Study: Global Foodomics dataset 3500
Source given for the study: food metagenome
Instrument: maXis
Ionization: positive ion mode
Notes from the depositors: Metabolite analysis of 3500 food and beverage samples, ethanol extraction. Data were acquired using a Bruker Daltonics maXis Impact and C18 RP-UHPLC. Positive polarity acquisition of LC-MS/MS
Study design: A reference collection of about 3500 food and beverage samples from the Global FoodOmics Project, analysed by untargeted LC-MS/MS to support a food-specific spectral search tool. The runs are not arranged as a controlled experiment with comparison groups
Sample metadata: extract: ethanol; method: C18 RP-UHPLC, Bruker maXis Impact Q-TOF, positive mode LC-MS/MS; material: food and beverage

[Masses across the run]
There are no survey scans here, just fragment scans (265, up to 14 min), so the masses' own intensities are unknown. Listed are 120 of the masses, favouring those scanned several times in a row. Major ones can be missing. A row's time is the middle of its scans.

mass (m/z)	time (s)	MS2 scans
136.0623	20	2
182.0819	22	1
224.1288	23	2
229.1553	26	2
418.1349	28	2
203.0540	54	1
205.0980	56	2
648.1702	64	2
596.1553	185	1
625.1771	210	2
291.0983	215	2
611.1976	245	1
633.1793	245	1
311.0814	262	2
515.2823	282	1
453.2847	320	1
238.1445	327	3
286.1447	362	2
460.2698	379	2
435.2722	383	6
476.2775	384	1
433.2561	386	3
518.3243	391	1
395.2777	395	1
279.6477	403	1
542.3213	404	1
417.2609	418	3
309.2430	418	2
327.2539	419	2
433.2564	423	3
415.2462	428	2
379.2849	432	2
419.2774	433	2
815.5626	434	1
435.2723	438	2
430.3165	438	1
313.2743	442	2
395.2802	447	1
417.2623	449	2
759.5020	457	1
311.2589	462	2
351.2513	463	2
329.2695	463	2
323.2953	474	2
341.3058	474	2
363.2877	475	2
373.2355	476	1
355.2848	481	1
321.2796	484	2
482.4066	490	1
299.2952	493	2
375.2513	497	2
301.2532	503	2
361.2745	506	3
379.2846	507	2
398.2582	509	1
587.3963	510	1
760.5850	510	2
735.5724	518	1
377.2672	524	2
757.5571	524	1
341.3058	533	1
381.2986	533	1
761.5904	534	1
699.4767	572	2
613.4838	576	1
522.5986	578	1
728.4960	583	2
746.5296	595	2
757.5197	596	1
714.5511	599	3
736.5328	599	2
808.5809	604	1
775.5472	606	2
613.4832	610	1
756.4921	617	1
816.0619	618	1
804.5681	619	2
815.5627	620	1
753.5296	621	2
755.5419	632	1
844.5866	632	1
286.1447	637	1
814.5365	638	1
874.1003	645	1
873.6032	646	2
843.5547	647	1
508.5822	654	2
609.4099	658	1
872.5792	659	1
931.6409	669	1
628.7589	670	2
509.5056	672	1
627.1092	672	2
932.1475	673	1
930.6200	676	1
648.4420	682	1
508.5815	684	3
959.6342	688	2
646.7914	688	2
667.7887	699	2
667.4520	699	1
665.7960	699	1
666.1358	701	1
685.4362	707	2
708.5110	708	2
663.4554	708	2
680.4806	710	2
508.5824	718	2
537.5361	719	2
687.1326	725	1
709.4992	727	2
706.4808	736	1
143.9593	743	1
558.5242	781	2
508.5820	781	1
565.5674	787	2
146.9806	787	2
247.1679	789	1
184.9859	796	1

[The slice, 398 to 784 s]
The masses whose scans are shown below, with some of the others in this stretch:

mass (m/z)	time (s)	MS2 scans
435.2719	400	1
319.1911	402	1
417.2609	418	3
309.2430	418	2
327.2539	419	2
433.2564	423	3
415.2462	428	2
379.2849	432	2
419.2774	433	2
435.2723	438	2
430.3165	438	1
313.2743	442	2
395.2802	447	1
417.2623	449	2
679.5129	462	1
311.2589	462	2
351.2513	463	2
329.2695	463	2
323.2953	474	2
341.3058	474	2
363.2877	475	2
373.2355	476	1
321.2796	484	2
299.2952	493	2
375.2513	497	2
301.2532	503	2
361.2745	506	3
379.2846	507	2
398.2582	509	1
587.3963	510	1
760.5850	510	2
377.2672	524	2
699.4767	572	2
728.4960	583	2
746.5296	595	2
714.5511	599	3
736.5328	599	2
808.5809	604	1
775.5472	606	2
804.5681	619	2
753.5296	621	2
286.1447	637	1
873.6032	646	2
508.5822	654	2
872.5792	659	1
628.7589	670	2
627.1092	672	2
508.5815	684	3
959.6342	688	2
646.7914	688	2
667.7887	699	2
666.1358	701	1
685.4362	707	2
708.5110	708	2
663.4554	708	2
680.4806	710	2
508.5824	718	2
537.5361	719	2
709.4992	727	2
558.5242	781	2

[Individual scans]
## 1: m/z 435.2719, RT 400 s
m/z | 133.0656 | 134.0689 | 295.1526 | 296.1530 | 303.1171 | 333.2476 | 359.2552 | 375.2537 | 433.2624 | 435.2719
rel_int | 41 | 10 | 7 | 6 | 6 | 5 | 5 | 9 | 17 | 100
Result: Likely formula C23H40O6 ([M+Na]+, ion C23H40NaO6+). This scan alone may not settle the call.
Peaks: 133.0656 C9H9O+; 295.1526 C14H24NaO5+; 359.2552 C21H36NaO3+ loss of C2H4O3; 435.2719 precursor

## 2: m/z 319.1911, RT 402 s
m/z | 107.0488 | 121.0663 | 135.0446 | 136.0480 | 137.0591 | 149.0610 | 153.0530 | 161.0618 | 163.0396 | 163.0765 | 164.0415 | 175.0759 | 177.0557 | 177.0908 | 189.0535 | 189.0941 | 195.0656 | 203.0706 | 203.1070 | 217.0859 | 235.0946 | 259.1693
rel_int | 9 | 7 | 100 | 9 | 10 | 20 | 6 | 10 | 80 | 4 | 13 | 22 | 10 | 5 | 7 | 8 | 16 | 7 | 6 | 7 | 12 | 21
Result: Likely formula C19H26O4 ([M+H]+, ion C19H27O4+).
Peaks: 107.0488 C7H7O+; 121.0663 C8H9O+; 135.0446 C8H7O2+; 137.0591 C8H9O2+; 149.0610 C9H9O2+; 163.0396 C9H7O3+; 163.0765 C10H11O2+; 175.0759 C11H11O2+; 177.0557 C10H9O3+; 177.0908 C11H13O2+; 195.0656 C10H11O4+; 203.0706 C12H11O3+; 203.1070 C13H15O2+; 217.0859 C13H13O3+; 259.1693 C17H23O2+ loss of C2H4O2
Possible structures for C19H26O4 [M+H]+ (probability): COC(=O)Cc1cc(O)cc(CC=C(C)CCC=C(C)C)c1O 0.44; COC(=O)Cc1cc(O)cc2c1OC(C)(CCC=C(C)C)CC2 (in silico) 0.06; not listed 0.50

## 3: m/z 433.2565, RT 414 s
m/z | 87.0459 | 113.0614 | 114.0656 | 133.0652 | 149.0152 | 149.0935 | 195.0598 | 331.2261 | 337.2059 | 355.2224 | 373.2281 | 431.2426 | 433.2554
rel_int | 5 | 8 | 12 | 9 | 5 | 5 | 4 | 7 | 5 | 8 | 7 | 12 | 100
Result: Composition C23H38NaO6+; not identified further. This scan alone may not settle the call.

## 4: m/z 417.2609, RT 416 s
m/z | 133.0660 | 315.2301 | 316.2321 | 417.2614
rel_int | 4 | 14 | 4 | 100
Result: Likely formula C23H38O5 ([M+Na]+, ion C23H38NaO5+). This scan alone may not settle the call.
Peaks: 133.0660 C9H9O+; 315.2301 C19H32NaO2+; 417.2614 precursor

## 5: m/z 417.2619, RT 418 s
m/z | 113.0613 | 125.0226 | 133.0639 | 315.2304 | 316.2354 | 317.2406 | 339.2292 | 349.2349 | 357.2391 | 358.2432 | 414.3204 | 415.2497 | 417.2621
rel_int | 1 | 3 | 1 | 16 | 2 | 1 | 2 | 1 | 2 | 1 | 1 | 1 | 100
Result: Likely formula C23H38O5 ([M+Na]+, ion C23H38NaO5+). This scan alone may not settle the call.
Peaks: 315.2304 C19H32NaO2+; 339.2292 C21H32NaO2+ loss of C2H6O3; 349.2349 C19H34NaO4+ loss of C4H4O; 357.2391 C21H34NaO3+ loss of C2H4O2; 417.2621 precursor

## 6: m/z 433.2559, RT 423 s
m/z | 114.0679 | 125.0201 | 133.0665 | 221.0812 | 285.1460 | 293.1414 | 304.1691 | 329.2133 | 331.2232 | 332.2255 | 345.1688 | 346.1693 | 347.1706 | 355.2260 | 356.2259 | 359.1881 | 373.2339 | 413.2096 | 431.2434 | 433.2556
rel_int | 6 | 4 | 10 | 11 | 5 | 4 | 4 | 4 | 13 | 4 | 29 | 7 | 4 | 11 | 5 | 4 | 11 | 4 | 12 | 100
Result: Likely formula C23H38O6 ([M+Na]+, ion C23H38NaO6+). This scan alone may not settle the call.
Peaks: 221.0812 C12H13O4+; 285.1460 C16H22NaO3+; 293.1414 C16H21O5+; 329.2133 C21H29O3+; 331.2232 C19H32NaO3+; 345.1688 C18H26NaO5+ loss of C5H12O; 373.2339 C21H34NaO4+ loss of C2H4O2; 433.2556 precursor

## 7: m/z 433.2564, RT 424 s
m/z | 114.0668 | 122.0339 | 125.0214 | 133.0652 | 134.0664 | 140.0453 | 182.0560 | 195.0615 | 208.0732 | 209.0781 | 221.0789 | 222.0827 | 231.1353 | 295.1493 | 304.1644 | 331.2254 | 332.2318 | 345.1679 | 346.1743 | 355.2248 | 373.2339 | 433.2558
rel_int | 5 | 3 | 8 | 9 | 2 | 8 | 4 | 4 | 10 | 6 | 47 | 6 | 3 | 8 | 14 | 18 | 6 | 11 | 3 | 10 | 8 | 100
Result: Likely formula C23H38O6 ([M+Na]+, ion C23H38NaO6+).
Peaks: 125.0214 C4H6NaO3+; 133.0652 C9H9O+; 208.0732 C11H12O4+•; 209.0781 C9H14NaO4+; 221.0789 C10H14NaO4+; 231.1353 C13H20NaO2+; 304.1644 C16H25NaO4+•; 331.2254 C19H32NaO3+; 345.1679 C18H26NaO5+ loss of C5H12O; 355.2248 C21H32NaO3+ loss of C2H6O3; 373.2339 C21H34NaO4+ loss of C2H4O2; 433.2558 precursor

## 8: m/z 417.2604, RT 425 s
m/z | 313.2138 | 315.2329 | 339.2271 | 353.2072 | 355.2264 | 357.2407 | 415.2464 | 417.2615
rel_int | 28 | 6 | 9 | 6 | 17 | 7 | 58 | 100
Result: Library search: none. Ranked ion formulas (unconfirmed): C20H37N2O7+, score 0.36. Neutral losses: C2H4O2 to 357.2407.

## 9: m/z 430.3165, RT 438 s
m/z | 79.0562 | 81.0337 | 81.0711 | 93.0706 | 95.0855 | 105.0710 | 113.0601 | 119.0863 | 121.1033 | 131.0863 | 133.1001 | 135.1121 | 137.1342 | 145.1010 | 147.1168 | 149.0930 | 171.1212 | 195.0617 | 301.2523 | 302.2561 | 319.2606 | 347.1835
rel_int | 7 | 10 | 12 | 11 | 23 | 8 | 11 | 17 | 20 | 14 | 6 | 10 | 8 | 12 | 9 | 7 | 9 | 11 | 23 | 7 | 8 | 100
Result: Best ion formula, uncertain: C23H44NO6+. This ion alone may not settle the call. Some main peaks are unassigned, so the spectrum may be mixed.

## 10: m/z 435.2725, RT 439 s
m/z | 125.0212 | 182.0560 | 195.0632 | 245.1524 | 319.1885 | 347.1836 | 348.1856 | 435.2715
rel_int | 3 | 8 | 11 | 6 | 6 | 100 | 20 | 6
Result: Best ion formula, uncertain: C23H40NaO6+. This scan alone may not settle the call.
Peaks: 195.0632 C8H12NaO4+; 245.1524 C14H22NaO2+; 319.1885 C17H28NaO4+; 347.1836 C18H28NaO5+ loss of C5H12O; 435.2715 precursor

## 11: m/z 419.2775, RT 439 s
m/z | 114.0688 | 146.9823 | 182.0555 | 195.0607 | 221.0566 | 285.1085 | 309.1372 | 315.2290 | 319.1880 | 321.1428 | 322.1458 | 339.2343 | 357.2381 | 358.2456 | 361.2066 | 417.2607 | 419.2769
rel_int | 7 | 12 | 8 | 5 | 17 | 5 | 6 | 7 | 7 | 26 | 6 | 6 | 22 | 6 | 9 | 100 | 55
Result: Best ion formula, uncertain: C23H40NaO5+. This scan alone may not settle the call.

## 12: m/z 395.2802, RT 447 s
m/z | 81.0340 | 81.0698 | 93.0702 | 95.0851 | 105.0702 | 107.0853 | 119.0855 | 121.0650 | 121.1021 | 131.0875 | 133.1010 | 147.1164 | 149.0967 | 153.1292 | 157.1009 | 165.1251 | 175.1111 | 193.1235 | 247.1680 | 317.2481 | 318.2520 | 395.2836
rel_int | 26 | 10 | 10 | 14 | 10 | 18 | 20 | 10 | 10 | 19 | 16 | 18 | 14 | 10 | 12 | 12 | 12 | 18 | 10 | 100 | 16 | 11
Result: Likely formula C23H38O5 ([M+H]+, ion C23H39O5+).
Peaks: 81.0340 C5H5O+; 81.0698 C6H9+; 93.0702 C7H9+; 95.0851 C7H11+; 105.0702 C8H9+; 107.0853 C8H11+; 119.0855 C9H11+; 121.0650 C8H9O+; 121.1021 C9H13+; 133.1010 C10H13+; 147.1164 C11H15+; 149.0967 C10H13O+; 157.1009 C12H13+; 175.1111 C12H15O+; 193.1235 C12H17O2+; 317.2481 C21H33O2+ loss of C2H6O3; 395.2836 precursor

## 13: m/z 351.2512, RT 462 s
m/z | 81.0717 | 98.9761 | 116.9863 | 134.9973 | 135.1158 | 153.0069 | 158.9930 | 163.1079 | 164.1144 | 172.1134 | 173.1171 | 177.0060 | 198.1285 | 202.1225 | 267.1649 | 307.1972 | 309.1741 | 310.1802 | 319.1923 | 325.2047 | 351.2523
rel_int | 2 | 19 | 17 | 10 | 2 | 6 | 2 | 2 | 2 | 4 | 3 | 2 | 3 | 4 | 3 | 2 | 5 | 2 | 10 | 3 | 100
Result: Composition C19H36NaO4+; not identified further. This ion alone may not settle the call.

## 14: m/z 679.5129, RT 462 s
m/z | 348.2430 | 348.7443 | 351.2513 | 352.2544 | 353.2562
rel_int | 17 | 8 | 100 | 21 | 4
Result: [2M+Na]+ of C19H36O4; a weak lead is Avocadene 1-acetate, C=CCCCCCCCCCCCC(O)CC(O)COC(C)=O or something close to it. Likely class: Fatty Acyls. This ion alone may not settle the call.
Peaks: 351.2513 C19H36NaO4+

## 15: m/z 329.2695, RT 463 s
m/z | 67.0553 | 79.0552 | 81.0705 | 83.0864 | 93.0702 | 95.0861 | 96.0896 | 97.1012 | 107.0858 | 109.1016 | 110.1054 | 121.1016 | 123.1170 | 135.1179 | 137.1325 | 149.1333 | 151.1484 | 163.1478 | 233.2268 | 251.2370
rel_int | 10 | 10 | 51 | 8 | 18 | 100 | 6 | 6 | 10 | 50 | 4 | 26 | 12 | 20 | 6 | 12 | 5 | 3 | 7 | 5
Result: Comes out with scan 14, and together they fit one molecule, C19H36O4, as [2M+Na]+ there and [M+H]+ here. [M+H]+ of C19H36O4; a weak lead is Avocadene 1-acetate, C=CCCCCCCCCCCCC(O)CC(O)COC(C)=O or something close to it. Likely class: Fatty Acyls.
Peaks: 67.0553 C5H7+; 79.0552 C6H7+; 81.0705 C6H9+; 83.0864 C6H11+; 93.0702 C7H9+; 95.0861 C7H11+; 97.1012 C7H13+; 107.0858 C8H11+; 109.1016 C8H13+; 121.1016 C9H13+; 123.1170 C9H15+; 135.1179 C10H15+; 137.1325 C10H17+; 149.1333 C11H17+; 151.1484 C11H19+; 233.2268 C17H29+; 251.2370 C17H31O+ loss of C2H6O3

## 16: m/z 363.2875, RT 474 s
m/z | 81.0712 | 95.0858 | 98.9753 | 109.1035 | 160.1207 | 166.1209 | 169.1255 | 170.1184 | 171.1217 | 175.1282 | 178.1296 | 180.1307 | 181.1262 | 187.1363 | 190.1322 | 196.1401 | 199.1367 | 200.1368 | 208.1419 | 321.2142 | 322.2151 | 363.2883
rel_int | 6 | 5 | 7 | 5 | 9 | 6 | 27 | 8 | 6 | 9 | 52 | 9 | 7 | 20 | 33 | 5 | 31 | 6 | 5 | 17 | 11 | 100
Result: Composition C21H40NaO3+; not identified further. This ion alone may not settle the call. Some main peaks are unassigned, so the spectrum may be mixed.

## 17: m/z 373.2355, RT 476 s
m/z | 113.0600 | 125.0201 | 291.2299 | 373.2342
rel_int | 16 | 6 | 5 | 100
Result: Likely formula C21H34O4 ([M+Na]+, ion C21H34NaO4+).
Peaks: 113.0600 C6H9O2+; 291.2299 C17H32NaO2+ loss of C4H2O2; 373.2342 precursor

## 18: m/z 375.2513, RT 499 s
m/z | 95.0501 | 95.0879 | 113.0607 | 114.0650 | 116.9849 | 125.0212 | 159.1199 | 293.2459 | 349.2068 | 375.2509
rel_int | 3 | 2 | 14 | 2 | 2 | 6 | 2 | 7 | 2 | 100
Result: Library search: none. Ranked ion formulas (unconfirmed): C21H36NaO4+, score 0.08. Fragments with one fitting formula: 113.0607 C6H9O2+, 95.0501 C6H7O+.

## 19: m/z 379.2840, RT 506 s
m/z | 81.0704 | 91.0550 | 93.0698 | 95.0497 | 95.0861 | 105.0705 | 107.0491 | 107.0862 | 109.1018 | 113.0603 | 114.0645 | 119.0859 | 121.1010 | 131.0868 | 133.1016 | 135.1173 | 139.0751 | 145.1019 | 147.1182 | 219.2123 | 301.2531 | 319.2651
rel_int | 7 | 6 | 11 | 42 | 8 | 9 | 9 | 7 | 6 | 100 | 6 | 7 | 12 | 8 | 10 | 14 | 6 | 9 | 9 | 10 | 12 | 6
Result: Likely formula C23H38O4 ([M+H]+, ion C23H39O4+).
Peaks: 81.0704 C6H9+; 91.0550 C7H7+; 93.0698 C7H9+; 95.0497 C6H7O+; 95.0861 C7H11+; 105.0705 C8H9+; 107.0491 C7H7O+; 107.0862 C8H11+; 109.1018 C8H13+; 113.0603 C6H9O2+; 119.0859 C9H11+; 121.1010 C9H13+; 131.0868 C10H11+; 133.1016 C10H13+; 135.1173 C10H15+; 139.0751 C8H11O2+; 145.1019 C11H13+; 147.1182 C11H15+; 219.2123 C16H27+; 301.2531 C21H33O+ loss of C2H6O3; 319.2651 C21H35O2+ loss of C2H4O2
Possible structures for C23H38O4 [M+H]+ (probability): Persenone A, CCCCCC=CCC=CCCCCCC=CC(=O)CC(O)COC(C)=O 0.49; not listed 0.51

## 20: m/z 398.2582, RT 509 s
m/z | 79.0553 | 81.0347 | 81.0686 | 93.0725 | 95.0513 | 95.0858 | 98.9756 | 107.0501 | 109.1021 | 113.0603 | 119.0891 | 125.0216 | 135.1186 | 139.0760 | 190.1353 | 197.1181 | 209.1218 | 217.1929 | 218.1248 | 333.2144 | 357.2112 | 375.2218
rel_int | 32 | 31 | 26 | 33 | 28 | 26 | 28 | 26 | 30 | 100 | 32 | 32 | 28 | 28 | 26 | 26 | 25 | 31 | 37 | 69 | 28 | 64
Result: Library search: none. No confident formula. Fragments with one fitting formula: 109.1021 C8H13+, 107.0501 C7H7O+, 95.0858 C7H11+, 81.0347 C5H5O+, 79.0553 C6H7+.

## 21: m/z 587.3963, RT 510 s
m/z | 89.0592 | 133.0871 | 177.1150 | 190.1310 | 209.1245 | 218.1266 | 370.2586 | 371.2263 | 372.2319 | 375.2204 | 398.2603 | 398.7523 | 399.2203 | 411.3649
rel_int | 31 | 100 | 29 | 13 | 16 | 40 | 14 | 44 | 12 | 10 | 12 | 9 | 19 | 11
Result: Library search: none. No confident formula. Neutral losses: C6H8O6 to 411.3649. Fragments with one fitting formula: 133.0871 C6H13O3+, 89.0592 C4H9O2+.

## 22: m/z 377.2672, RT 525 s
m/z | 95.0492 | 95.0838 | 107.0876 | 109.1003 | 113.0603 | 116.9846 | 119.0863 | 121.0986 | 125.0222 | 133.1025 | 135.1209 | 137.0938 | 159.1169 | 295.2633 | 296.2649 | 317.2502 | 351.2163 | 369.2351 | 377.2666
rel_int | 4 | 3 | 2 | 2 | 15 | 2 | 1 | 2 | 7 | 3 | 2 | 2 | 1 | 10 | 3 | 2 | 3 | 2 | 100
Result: Best ion formula, uncertain: C21H38NaO4+.
Peaks: 95.0492 C6H7O+; 113.0603 C6H9O2+; 119.0863 C9H11+; 125.0222 C4H6NaO3+; 133.1025 C10H13+; 137.0938 C7H14NaO+; 159.1169 C12H15+; 317.2502 C21H33O2+; 377.2666 precursor
Possible structures for C21H38O4 [M+Na]+ (probability): CCCCCCC=CCCCCCCCC(=O)CC(O)COC(C)=O (in silico) 0.13; not listed 0.87

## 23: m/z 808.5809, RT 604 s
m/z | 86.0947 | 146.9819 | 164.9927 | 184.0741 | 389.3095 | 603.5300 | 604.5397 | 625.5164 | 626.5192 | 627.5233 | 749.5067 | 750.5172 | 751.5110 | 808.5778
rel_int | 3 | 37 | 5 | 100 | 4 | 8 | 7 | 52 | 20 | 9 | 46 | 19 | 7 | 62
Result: Best ion formula, uncertain: C44H82NNaO8P+. The selected precursor is its M+2 isotope peak.

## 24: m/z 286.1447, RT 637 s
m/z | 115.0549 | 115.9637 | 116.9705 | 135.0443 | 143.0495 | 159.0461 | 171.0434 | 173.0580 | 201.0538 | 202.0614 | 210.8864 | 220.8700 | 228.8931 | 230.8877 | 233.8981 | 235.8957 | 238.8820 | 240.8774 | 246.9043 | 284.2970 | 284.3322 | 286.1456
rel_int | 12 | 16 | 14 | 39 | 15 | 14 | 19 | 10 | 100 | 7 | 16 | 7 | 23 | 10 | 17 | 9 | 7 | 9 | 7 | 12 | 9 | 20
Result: Composition C17H20NO3+; not identified further. This scan alone may not settle the call.

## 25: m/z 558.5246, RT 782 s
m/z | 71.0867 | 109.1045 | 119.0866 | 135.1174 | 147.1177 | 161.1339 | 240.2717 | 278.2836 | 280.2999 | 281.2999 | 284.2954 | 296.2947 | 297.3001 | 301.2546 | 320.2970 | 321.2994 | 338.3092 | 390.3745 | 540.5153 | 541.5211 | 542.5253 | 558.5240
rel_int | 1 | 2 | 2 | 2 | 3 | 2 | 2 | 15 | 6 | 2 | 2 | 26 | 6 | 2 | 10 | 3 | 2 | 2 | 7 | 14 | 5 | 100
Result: Best ion formula, uncertain: C37H68NO2+.
Peaks: 71.0867 C5H11+; 119.0866 C9H11+; 135.1174 C10H15+; 147.1177 C11H15+; 161.1339 C12H17+; 278.2836 C19H36N+; 280.2999 C19H38N+; 284.2954 C18H38NO+; 296.2947 C19H38NO+; 301.2546 C21H33O+; 320.2970 C21H38NO+; 390.3745 C26H48NO+; 540.5153 C37H66NO+ loss of H2O; 541.5211 C37H67NO+•; 558.5240 precursor

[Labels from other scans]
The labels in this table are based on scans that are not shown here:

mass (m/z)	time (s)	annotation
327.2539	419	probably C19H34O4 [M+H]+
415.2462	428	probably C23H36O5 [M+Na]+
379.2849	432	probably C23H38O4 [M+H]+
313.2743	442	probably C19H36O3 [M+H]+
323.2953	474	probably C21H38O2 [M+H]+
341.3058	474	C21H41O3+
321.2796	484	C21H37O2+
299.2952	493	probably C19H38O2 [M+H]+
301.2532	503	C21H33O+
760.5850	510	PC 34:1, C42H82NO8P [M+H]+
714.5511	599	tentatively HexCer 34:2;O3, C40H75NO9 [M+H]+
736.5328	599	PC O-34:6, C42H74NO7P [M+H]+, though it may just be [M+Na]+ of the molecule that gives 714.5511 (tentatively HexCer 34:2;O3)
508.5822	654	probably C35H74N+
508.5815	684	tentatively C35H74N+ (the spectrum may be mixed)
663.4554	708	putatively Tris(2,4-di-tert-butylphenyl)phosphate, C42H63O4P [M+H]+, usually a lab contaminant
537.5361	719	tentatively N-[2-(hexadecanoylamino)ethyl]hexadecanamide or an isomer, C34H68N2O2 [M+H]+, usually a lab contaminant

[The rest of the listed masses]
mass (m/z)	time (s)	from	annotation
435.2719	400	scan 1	probably C23H40O6 [M+Na]+
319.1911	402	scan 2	probably C19H26O4 [M+H]+
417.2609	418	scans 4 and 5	probably C23H38O5 [M+Na]+
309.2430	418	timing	probably [M+H-H2O]+ of the molecule that gives 327.2539 (C19H34O4)
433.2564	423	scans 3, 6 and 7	probably C23H38O6 [M+Na]+
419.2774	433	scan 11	tentatively C23H40NaO5+
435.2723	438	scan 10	tentatively C23H40NaO6+
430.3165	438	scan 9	tentatively C23H44NO6+ (the spectrum may be mixed)
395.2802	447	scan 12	probably C23H38O5 [M+H]+
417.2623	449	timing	probably [M+Na]+ of the molecule that gives 395.2802 (C23H38O5)
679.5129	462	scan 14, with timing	probably [2M+Na]+ of the molecule that gives 329.2695 (tentatively Avocadene 1-acetate or an isomer)
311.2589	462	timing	probably [M+H-H2O]+ of the molecule that gives 329.2695 (tentatively Avocadene 1-acetate or an isomer)
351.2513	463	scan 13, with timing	probably [M+Na]+ of the molecule that gives 329.2695 (tentatively Avocadene 1-acetate or an isomer)
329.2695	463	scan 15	tentatively Avocadene 1-acetate or an isomer, C19H36O4 [M+H]+
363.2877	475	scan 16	probably C21H40NaO3+ (the spectrum may be mixed)
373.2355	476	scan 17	probably C21H34O4 [M+Na]+
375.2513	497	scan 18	unknown
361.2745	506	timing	probably [M+H-H2O]+ of the molecule that gives 379.2846 (C23H38O4)
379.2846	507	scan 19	probably C23H38O4 [M+H]+
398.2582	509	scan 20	unknown
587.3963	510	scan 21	unknown
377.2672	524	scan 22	tentatively C21H38NaO4+
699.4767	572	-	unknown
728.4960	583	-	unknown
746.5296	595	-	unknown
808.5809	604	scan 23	perhaps an isotope peak of C44H82NNaO8P+
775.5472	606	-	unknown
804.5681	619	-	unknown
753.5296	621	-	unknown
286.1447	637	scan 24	probably C17H20NO3+
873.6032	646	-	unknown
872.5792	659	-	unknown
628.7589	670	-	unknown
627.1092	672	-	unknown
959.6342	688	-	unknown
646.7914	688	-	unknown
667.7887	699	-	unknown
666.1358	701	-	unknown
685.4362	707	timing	probably [M+Na]+ of the molecule that gives 663.4554 (putatively Tris(2,4-di-tert-butylphenyl)phosphate), usually a lab contaminant
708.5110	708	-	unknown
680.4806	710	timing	probably [M+NH4]+ of the molecule that gives 663.4554 (putatively Tris(2,4-di-tert-butylphenyl)phosphate), usually a lab contaminant
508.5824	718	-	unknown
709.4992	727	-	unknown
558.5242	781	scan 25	tentatively C37H68NO2+

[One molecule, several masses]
- At 419 s, 2 masses probably come from one molecule, C19H34O4: 327.2539 [M+H]+ and 309.2430 [M+H-H2O]+.
- At 447 s, 2 masses probably come from one molecule, C23H38O5: 395.2802 [M+H]+ and 417.2623 [M+Na]+.
- At 463 s, 4 masses probably come from one molecule, tentatively Avocadene 1-acetate or an isomer (C19H36O4): 329.2695 [M+H]+, 351.2513 [M+Na]+, 311.2589 [M+H-H2O]+ and 679.5129 [2M+Na]+.
- At 507 s, 2 masses probably come from one molecule, C23H38O4: 379.2846 [M+H]+ and 361.2745 [M+H-H2O]+.
- At 708 s, 3 masses probably come from one molecule, putatively Tris(2,4-di-tert-butylphenyl)phosphate (C42H63O4P), usually a lab contaminant: 663.4554 [M+H]+, 685.4362 [M+Na]+ and 680.4806 [M+NH4]+.